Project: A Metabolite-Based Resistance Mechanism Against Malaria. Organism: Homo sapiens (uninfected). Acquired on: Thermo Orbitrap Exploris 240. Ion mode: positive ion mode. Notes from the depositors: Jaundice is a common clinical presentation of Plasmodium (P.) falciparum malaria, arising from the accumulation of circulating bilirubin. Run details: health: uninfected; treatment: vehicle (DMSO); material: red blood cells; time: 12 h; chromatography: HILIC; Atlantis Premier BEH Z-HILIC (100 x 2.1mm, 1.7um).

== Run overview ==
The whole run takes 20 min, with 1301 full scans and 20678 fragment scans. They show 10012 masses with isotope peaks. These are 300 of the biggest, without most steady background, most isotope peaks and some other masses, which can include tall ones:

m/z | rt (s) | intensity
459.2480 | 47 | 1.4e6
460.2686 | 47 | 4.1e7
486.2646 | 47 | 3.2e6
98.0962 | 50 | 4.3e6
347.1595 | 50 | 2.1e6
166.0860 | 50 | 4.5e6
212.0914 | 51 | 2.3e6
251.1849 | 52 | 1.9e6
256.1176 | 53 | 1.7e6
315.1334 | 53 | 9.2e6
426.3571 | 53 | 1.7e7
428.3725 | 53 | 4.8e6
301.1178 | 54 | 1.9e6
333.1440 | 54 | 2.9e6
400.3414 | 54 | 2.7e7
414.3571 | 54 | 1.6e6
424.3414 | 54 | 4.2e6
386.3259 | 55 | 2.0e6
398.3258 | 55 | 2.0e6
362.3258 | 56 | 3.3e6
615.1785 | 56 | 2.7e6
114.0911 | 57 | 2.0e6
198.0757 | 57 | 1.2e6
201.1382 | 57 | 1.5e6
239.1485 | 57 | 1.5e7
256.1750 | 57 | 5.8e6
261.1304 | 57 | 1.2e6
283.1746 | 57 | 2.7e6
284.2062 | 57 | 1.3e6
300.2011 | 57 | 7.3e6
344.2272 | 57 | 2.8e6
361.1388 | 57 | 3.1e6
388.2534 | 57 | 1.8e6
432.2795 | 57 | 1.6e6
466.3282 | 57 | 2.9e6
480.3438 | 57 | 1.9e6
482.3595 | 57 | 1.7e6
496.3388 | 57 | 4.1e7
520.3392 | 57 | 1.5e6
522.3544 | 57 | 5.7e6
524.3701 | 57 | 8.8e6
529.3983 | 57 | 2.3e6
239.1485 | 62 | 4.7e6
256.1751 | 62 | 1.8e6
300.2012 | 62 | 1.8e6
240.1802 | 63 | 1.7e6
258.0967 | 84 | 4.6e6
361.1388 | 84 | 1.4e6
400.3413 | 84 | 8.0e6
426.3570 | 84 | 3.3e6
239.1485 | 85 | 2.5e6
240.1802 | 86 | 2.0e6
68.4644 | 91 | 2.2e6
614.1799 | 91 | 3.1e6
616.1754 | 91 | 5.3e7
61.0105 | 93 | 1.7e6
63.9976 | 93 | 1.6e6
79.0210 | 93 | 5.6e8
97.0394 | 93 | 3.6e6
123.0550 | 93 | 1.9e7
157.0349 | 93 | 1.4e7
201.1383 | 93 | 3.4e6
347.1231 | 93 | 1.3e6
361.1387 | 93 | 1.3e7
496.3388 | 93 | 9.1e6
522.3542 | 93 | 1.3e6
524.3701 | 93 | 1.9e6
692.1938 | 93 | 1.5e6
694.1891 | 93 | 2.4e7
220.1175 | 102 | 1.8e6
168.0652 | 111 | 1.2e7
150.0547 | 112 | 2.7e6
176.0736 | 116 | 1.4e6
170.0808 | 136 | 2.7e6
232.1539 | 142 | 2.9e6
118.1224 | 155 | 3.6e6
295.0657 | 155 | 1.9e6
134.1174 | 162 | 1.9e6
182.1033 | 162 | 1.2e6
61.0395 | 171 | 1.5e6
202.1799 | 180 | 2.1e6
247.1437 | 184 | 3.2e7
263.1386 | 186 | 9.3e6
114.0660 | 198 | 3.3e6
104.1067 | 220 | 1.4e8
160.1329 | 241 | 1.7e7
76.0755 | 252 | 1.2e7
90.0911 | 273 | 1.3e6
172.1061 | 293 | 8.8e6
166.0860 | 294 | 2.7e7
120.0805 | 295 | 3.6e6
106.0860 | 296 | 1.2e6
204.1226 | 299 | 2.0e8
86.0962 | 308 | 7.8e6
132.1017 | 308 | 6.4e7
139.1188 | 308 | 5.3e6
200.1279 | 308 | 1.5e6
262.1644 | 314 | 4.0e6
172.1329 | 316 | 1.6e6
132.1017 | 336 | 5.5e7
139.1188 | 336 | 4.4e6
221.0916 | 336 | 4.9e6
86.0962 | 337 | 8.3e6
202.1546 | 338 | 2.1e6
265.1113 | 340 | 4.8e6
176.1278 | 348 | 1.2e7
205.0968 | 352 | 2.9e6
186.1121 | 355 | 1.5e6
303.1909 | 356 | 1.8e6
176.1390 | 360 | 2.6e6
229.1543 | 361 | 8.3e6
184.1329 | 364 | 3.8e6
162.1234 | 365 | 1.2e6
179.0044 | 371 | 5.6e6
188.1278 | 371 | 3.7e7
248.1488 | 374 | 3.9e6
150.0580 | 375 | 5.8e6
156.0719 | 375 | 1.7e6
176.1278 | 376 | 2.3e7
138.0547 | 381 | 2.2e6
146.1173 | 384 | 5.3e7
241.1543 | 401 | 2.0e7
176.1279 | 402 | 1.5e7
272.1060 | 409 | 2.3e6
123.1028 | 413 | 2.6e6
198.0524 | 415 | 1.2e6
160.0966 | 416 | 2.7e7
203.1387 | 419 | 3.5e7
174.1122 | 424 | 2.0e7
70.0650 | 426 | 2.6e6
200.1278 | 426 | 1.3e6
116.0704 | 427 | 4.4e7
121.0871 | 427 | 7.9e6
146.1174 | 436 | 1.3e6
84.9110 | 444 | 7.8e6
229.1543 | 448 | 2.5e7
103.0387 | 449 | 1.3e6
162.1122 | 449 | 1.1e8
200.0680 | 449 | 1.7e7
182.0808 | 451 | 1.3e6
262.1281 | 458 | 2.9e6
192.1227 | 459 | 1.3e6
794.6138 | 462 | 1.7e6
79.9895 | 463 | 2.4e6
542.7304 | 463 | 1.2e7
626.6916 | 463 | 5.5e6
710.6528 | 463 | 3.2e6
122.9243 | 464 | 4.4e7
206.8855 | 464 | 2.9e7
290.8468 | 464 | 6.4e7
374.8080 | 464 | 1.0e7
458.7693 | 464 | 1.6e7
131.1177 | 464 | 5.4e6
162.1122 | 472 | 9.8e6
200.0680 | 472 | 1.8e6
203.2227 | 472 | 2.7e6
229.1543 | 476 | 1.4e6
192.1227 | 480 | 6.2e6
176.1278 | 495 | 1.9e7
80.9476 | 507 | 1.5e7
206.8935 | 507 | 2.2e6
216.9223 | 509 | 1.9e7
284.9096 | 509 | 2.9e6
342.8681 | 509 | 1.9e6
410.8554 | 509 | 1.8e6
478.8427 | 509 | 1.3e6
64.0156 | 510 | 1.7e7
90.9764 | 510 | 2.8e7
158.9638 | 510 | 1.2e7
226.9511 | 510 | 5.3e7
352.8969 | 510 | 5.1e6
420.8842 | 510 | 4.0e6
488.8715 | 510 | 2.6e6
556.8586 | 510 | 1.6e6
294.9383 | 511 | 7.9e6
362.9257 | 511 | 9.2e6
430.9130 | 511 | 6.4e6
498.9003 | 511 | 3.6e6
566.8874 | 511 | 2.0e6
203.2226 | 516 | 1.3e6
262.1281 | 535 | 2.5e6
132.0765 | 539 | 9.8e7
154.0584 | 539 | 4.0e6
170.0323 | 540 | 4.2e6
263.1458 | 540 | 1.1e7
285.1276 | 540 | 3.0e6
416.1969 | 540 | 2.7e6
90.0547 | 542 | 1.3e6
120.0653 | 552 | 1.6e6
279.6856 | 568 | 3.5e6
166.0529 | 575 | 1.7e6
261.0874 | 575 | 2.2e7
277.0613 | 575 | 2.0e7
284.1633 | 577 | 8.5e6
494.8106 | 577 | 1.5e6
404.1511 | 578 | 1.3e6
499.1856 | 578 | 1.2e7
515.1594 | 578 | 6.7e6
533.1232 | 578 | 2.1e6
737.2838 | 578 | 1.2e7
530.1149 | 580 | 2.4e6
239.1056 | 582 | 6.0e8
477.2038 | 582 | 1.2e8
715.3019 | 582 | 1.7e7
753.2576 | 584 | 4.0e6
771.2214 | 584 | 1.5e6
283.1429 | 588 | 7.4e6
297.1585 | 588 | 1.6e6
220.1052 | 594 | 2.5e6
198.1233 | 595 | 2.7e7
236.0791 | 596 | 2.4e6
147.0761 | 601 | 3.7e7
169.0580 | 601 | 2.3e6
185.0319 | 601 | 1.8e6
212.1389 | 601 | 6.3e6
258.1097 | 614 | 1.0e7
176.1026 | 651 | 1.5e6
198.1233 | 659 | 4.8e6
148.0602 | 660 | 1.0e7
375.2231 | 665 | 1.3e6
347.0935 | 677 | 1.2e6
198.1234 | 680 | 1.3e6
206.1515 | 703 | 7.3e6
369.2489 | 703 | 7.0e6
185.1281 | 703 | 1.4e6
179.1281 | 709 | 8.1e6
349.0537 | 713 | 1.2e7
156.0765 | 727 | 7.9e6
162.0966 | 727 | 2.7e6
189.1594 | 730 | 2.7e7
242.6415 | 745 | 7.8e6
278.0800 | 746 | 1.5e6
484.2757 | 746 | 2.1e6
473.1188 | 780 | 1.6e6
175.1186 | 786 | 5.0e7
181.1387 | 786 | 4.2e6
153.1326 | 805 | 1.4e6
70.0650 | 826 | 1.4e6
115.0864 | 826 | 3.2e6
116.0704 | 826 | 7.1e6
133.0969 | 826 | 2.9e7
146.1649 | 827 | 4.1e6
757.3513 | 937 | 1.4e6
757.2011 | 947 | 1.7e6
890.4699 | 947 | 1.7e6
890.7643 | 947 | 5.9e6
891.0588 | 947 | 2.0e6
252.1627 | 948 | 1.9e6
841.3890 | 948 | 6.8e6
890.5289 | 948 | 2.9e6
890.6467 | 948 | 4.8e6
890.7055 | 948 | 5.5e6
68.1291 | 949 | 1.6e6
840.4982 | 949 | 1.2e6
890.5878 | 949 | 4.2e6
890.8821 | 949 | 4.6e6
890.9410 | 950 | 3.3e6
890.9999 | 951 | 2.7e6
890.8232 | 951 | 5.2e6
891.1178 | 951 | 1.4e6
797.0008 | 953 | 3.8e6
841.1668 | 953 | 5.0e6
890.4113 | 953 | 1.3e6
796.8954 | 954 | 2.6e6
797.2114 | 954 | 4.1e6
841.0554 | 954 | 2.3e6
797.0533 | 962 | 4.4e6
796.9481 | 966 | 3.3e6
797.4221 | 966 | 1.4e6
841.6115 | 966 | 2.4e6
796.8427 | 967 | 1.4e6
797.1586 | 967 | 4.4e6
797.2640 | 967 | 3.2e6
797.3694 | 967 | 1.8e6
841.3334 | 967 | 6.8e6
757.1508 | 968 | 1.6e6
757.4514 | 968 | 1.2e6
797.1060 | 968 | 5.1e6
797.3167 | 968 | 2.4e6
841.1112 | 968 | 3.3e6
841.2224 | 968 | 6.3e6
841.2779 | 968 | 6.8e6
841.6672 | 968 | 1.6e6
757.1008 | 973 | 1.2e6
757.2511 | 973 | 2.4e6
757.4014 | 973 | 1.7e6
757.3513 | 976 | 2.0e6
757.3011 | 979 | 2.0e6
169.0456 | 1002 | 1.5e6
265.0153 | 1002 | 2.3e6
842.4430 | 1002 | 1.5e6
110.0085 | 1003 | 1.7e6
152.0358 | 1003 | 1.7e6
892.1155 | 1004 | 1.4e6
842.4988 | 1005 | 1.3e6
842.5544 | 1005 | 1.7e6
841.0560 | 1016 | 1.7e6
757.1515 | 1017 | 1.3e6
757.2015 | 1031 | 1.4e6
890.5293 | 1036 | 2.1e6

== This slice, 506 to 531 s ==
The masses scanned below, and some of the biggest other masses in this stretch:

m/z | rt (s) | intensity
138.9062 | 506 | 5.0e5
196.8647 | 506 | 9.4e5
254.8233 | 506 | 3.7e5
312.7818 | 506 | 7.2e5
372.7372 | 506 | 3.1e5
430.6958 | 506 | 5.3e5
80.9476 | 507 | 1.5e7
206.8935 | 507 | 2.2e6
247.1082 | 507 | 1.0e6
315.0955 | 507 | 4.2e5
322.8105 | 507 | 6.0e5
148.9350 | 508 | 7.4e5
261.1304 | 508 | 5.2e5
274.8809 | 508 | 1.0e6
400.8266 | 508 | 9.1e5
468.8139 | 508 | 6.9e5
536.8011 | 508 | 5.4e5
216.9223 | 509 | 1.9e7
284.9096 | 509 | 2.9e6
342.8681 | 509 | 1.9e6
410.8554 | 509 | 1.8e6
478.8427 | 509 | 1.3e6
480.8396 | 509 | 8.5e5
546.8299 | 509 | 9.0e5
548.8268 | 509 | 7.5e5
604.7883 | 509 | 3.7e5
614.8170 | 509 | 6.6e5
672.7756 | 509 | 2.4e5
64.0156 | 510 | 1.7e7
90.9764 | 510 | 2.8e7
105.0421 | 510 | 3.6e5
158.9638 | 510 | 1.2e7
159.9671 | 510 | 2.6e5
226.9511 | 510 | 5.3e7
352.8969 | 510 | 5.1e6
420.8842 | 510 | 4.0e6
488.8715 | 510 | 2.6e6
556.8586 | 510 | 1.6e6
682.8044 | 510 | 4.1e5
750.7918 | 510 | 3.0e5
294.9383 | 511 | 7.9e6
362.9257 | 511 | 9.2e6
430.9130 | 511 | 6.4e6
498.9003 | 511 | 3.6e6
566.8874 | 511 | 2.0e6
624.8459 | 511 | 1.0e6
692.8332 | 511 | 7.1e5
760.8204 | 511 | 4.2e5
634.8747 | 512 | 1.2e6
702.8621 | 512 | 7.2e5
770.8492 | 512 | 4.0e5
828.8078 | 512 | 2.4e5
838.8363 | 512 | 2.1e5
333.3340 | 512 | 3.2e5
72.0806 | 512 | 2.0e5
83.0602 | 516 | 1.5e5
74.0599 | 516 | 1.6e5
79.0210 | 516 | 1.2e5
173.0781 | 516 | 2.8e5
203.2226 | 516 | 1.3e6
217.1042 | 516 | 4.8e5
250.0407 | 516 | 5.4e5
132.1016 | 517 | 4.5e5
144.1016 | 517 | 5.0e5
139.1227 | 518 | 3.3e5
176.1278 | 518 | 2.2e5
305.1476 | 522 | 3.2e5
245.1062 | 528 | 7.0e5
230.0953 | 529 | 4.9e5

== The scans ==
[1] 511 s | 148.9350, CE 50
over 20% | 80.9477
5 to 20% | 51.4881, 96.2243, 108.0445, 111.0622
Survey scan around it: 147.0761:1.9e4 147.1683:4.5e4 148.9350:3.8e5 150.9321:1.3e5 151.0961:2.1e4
Likely salt cluster ion: CHO2ClNa3+. A better scan would help confirm this. (p = 0.95)

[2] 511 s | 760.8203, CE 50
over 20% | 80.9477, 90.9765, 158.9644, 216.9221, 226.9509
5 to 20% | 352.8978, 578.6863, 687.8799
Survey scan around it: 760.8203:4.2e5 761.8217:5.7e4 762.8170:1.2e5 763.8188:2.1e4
Likely salt cluster ion: C10H10O20ClNa12+. (p = 0.89)

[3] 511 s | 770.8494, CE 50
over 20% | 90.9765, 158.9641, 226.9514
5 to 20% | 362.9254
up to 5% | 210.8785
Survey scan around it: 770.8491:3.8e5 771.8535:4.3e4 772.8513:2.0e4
Reads as salt cluster ion. A better scan would help confirm this. (p = 0.88)

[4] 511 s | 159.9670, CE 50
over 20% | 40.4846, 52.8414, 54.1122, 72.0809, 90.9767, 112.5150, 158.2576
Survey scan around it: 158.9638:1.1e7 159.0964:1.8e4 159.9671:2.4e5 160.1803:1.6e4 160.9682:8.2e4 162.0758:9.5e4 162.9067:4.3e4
Reads as inorganic or metal-containing ion. A better scan would help confirm this. (p = 0.78)

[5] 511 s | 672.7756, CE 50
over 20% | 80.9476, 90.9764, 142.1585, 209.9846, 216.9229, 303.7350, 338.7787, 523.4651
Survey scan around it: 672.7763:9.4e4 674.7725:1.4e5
Reads as inorganic or metal-containing ion. (p = 0.80)

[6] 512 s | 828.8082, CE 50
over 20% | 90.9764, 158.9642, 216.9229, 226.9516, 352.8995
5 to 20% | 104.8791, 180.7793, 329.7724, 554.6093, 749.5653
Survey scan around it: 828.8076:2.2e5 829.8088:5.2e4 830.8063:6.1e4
Likely salt cluster ion: C11H11O22ClNa13+. (p = 0.81)

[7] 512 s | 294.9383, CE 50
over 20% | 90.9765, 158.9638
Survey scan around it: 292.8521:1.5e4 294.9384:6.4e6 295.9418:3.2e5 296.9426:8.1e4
Reads as salt cluster ion. (p = 0.65)

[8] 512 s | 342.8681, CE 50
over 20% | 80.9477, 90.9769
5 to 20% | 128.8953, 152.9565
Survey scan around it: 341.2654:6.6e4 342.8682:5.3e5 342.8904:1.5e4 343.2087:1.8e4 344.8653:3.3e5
Reads as inorganic or metal-containing ion. (p = 0.65)

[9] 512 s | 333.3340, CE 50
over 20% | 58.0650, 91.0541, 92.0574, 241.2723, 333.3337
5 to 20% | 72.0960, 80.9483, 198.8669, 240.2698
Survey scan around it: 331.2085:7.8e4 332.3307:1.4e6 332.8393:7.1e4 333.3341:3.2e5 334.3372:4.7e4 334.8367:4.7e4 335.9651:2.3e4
[M]+ of C23H42N; probably Benzyl-dimethyl-tetradecylammonium, CCCCCCCCCCCCCC[N+](C)(C)Cc1ccccc1 or a near isomer. (p = 0.90) Class: Benzene and substituted derivatives. What was isolated is the M+1 isotope of that ion.

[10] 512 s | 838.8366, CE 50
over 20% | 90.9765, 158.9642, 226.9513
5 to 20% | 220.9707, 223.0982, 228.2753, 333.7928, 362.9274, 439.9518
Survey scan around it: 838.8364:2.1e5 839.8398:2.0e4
Reads as salt cluster ion. A better scan would help confirm this. (p = 0.88)

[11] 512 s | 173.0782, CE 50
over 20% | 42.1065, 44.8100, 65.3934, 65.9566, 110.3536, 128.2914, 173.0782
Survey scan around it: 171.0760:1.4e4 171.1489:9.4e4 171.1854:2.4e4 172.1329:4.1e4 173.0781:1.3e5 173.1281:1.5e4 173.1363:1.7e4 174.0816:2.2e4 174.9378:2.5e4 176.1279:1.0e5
Ion formula C6H14NaO4+; adduct and structure open. Another ion of the same compound would help confirm this. Much of the strong signal is not assigned to this ion.

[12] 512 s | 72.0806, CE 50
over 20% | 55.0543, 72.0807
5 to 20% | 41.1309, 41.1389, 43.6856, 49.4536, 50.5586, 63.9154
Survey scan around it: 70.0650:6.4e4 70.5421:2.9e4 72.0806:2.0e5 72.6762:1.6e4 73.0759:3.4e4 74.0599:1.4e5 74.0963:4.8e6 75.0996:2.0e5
Ion formula C4H10N+; adduct and structure open. A better scan would help confirm this.

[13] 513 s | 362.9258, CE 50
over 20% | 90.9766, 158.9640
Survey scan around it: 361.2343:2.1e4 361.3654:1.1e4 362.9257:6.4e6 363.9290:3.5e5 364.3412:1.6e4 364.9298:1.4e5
Reads as salt cluster ion. (p = 0.94)

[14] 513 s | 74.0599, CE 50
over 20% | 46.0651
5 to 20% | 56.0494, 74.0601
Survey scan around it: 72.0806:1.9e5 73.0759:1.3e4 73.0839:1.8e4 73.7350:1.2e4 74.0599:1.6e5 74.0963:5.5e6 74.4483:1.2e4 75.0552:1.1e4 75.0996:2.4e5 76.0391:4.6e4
[M+H]+ of C3H7NO; best candidate, uncertain: Dimethylformamide, CN(C)C=O. (p = 0.53) The spectrum may be mixed.
Possible structures for C3H7NO [M+H]+ (probability):
- Dimethylformamide, CN(C)C=O 53%
- N-Methylacetamide, CNC(C)=O 13%
- Aminoacetone, CC(=O)CN 4%
- Propanamide, CCC(N)=O 3%
- other 27%
Annotated peaks:
- 74.0601: C3H8NO+ (precursor)
- 56.0494: C3H6N+ (loss of H2O)
- 46.0651: C2H8N+ (loss of CO)

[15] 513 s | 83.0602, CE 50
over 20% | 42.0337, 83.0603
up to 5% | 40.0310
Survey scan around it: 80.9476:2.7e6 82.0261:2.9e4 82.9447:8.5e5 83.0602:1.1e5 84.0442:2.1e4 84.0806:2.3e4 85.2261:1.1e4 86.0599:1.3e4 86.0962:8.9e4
Ion formula C4H7N2+; adduct and structure open. A better scan would help confirm this. (p = 0.98) The spectrum may be mixed.
Annotated peaks:
- 83.0603: C4H7N2+ (precursor)
- 42.0337: C2H4N+ (loss of C2H3N)

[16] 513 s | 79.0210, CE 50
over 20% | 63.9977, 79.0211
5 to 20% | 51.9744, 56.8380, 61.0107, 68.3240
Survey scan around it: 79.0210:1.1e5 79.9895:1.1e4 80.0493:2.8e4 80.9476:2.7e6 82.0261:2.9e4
[M+H]+ of C2H6OS; a weak lead is Dimethyl sulfoxide, C[S+](C)[O-] or something close to it. (p = 0.53).
Possible structures for C2H6OS [M+H]+ (probability):
- Dimethyl sulfoxide, C[S+](C)[O-] 48%
- 2-Mercaptoethanol, OCCS 12%
- 1-sulfanylethanol, CC(O)S 8%
- other 32%
Annotated peaks:
- 79.0211: C2H7OS+ (precursor)
- 61.0107: C2H5S+ (loss of H2O)

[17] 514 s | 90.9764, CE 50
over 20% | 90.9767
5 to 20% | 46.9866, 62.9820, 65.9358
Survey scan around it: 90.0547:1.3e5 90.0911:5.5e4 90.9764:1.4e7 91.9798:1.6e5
Reads as salt cluster ion. (p = 0.80)

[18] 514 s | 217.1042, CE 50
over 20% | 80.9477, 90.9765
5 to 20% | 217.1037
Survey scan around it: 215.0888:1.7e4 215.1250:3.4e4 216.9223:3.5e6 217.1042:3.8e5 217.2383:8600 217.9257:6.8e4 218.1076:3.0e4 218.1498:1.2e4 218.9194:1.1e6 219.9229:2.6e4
Reads as inorganic or metal-containing ion. A better scan would help confirm this. (p = 0.78) The spectrum may be mixed.

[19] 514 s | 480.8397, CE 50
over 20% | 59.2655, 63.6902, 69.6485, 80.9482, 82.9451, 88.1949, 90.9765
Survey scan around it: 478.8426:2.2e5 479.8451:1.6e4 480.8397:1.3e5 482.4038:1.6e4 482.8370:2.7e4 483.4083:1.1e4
Reads as inorganic or metal-containing ion. (p = 0.80)

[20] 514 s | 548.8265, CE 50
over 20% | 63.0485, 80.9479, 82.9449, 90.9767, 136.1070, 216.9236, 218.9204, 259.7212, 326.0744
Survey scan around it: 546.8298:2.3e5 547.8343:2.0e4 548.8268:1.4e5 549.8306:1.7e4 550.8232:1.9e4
Reads as inorganic or metal-containing ion. (p = 0.80)

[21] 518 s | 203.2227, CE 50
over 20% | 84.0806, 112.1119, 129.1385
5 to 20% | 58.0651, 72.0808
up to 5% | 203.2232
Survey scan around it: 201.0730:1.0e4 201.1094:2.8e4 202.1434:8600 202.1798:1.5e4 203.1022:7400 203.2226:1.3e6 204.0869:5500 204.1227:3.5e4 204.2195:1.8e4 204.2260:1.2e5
Level 2: Spermine | C10H26N4 | [M+H]+ | NCCCNCCCCNCCCN. (Organic nitrogen compounds / Organonitrogen compounds).
Annotated peaks:
- 203.2232: C10H27N4+ (precursor)
- 129.1385: C7H17N2+ (*CCCCNCCCN)
- 84.0806: C5H10N+
- 72.0808: C4H10N+ (loss of C6H17N3)
- 58.0651: C3H8N+ (loss of C7H19N3)

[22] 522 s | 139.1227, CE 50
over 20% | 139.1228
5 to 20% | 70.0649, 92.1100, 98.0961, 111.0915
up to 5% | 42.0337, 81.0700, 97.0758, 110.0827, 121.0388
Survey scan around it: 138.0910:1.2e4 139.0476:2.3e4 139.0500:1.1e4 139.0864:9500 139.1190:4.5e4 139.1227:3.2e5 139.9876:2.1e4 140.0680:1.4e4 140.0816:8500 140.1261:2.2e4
Ion formula C8H15N2+; adduct and structure open. (p = 1.00).
Annotated peaks:
- 139.1228: C8H15N2+ (precursor)
- 111.0915: C6H11N2+ (loss of C2H4)
- 98.0961: C6H12N+ (loss of C2H3N)
- 97.0758: C5H9N2+ (loss of C3H6)
- 81.0700: C6H9+ (loss of C2H6N2)
- 70.0649: C4H8N+ (loss of C4H7N)
- 42.0337: C2H4N+ (loss of C6H11N)

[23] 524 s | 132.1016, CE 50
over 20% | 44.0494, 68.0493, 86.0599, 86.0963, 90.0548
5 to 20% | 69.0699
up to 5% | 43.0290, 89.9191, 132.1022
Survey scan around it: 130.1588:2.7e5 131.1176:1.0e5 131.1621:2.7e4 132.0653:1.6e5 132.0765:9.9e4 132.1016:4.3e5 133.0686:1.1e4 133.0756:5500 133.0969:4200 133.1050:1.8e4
Ion formula C6H14NO2+; adduct and structure open. (p = 1.00). Class: Carboxylic acids and derivatives.
Annotated peaks:
- 132.1022: C6H14NO2+ (precursor)
- 90.0548: C3H8NO2+ (loss of C3H6)
- 86.0963: C5H12N+ (loss of CH2O2)
- 86.0599: C4H8NO+ (loss of C2H6O)
- 69.0699: C5H9+ (loss of CH5NO2)
- 68.0493: C4H6N+
- 44.0494: C2H6N+ (loss of C4H8O2)

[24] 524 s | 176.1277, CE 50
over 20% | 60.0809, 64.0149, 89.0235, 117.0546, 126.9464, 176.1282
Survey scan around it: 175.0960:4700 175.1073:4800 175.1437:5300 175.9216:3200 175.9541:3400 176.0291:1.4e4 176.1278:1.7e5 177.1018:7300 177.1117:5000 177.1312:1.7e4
Ion formula C8H18NO3+; adduct and structure open. (p = 0.99).
Possible structures for C8H18NO3 [M]+ (probability):
- 2-ethoxycarbonyloxyethyl(trimethyl)azanium, CCOC(=O)OCC[N+](C)(C)C 15%
- other 85%
Annotated peaks:
- 176.1282: C8H18NO3+ (precursor)
- 117.0546: C5H9O3+ (loss of C3H9N)
- 89.0235: C3H5O3+ (loss of C5H13N)
- 60.0809: C3H10N+ (loss of C5H8O3)

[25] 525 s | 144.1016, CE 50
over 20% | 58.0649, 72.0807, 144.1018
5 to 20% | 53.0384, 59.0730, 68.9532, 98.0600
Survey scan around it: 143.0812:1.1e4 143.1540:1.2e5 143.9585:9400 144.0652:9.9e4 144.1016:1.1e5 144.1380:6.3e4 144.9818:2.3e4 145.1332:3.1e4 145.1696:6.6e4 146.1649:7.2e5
Ion formula C7H14NO2+; adduct and structure open. (p = 1.00).
Possible structures for C7H14NO2 [M]+ (probability):
- trimethyl-(2-oxooxolan-3-yl)azanium, C[N+](C)(C)C1CCOC1=O 8%
- trimethyl(prop-2-enoyloxymethyl)azanium, C=CC(=O)OC[N+](C)(C)C 4%
- (2-ethenoxy-2-oxoethyl)-trimethylazanium, C=COC(=O)C[N+](C)(C)C 4%
- other 84%
Annotated peaks:
- 144.1018: C7H14NO2+ (precursor)
- 98.0600: C5H8NO+ (loss of C2H6O)
- 72.0807: C4H10N+ (loss of C3H4O2)
- 58.0649: C3H8N+ (loss of C4H6O2)
- 53.0384: C4H5+ (loss of C3H9NO2)

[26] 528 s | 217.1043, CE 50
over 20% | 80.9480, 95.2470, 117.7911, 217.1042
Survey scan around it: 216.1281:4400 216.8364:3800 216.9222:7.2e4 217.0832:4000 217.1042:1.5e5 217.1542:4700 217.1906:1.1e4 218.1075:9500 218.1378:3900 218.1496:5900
Reads as inorganic or metal-containing ion. A better scan would help confirm this. (p = 0.78)

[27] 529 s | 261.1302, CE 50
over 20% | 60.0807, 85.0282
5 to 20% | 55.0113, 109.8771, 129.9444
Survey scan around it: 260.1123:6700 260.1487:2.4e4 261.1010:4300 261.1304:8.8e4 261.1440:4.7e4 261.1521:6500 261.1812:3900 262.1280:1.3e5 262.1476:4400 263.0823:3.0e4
Likely formula C10H22O6 ([M+Na]+, ion C10H22NaO6+). Another ion of the same compound would help confirm this. (p = 0.83).
Annotated peaks:
- 85.0282: C4H5O2+

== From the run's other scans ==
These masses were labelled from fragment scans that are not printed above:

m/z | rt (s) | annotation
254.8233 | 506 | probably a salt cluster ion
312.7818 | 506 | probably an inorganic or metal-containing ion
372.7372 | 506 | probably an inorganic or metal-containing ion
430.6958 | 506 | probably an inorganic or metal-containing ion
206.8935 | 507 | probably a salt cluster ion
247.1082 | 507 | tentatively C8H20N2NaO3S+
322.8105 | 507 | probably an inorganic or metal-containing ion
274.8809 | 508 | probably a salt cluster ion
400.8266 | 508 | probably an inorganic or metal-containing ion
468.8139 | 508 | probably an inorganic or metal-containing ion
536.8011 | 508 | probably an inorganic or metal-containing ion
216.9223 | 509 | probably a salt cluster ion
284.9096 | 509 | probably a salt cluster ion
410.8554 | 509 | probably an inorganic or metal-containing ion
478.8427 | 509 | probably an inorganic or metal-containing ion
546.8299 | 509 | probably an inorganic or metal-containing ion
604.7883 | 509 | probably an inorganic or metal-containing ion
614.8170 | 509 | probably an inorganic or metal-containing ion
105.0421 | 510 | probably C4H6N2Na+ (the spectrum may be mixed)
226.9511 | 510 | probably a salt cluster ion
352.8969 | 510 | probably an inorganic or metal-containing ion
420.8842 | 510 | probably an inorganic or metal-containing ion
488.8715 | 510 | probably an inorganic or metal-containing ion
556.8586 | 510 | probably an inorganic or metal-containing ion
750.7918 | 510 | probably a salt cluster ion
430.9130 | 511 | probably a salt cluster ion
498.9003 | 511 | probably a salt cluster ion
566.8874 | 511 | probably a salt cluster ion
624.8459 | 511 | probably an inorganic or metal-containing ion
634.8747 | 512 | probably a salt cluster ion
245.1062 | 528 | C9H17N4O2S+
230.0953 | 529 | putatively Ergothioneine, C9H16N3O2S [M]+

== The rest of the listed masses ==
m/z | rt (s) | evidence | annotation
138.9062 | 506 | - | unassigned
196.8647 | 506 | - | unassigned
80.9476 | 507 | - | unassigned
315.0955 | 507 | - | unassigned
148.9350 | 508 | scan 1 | probably a salt cluster ion
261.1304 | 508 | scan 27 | probably C10H22O6 [M+Na]+
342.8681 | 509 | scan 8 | probably an inorganic or metal-containing ion
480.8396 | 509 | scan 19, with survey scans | probably an isotope peak of 478.8427
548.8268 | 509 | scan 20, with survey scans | probably an isotope peak of 546.8299
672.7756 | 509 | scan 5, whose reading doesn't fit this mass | unassigned
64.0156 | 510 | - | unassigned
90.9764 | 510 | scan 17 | probably a salt cluster ion
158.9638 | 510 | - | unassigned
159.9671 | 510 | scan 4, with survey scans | probably an isotope peak of 158.9638
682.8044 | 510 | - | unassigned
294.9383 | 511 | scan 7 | probably a salt cluster ion
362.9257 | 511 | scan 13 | probably a salt cluster ion
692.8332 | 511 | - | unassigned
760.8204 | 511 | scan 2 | probably a salt cluster ion
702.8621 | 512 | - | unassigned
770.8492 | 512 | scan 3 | probably a salt cluster ion
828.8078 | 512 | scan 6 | probably a salt cluster ion
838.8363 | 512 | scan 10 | probably a salt cluster ion
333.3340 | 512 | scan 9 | perhaps an isotope peak of C23H42N+
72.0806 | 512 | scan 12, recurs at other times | probably C4H10N+ (perhaps background, or a peak's tail)
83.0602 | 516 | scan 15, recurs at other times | probably C4H7N2+ (the spectrum may be mixed) (perhaps background, or a peak's tail)
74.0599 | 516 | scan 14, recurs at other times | tentatively Dimethylformamide, C3H7NO [M+H]+ (the spectrum may be mixed), usually a lab contaminant (perhaps background, or a peak's tail)
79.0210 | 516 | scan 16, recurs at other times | tentatively Dimethyl sulfoxide or an isomer, C2H6OS [M+H]+, usually a lab contaminant (perhaps background, or a peak's tail)
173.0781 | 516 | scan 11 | probably C6H14NaO4+ (the spectrum may be mixed)
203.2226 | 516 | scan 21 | putatively Spermine, C10H26N4 [M+H]+
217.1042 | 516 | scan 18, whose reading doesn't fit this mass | unassigned
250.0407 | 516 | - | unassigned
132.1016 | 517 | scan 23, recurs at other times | C6H14NO2+ (perhaps background, or a peak's tail)
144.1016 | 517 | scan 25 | C7H14NO2+
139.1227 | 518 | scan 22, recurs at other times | C8H15N2+ (perhaps background, or a peak's tail)
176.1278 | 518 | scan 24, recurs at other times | C8H18NO3+ (perhaps background, or a peak's tail)
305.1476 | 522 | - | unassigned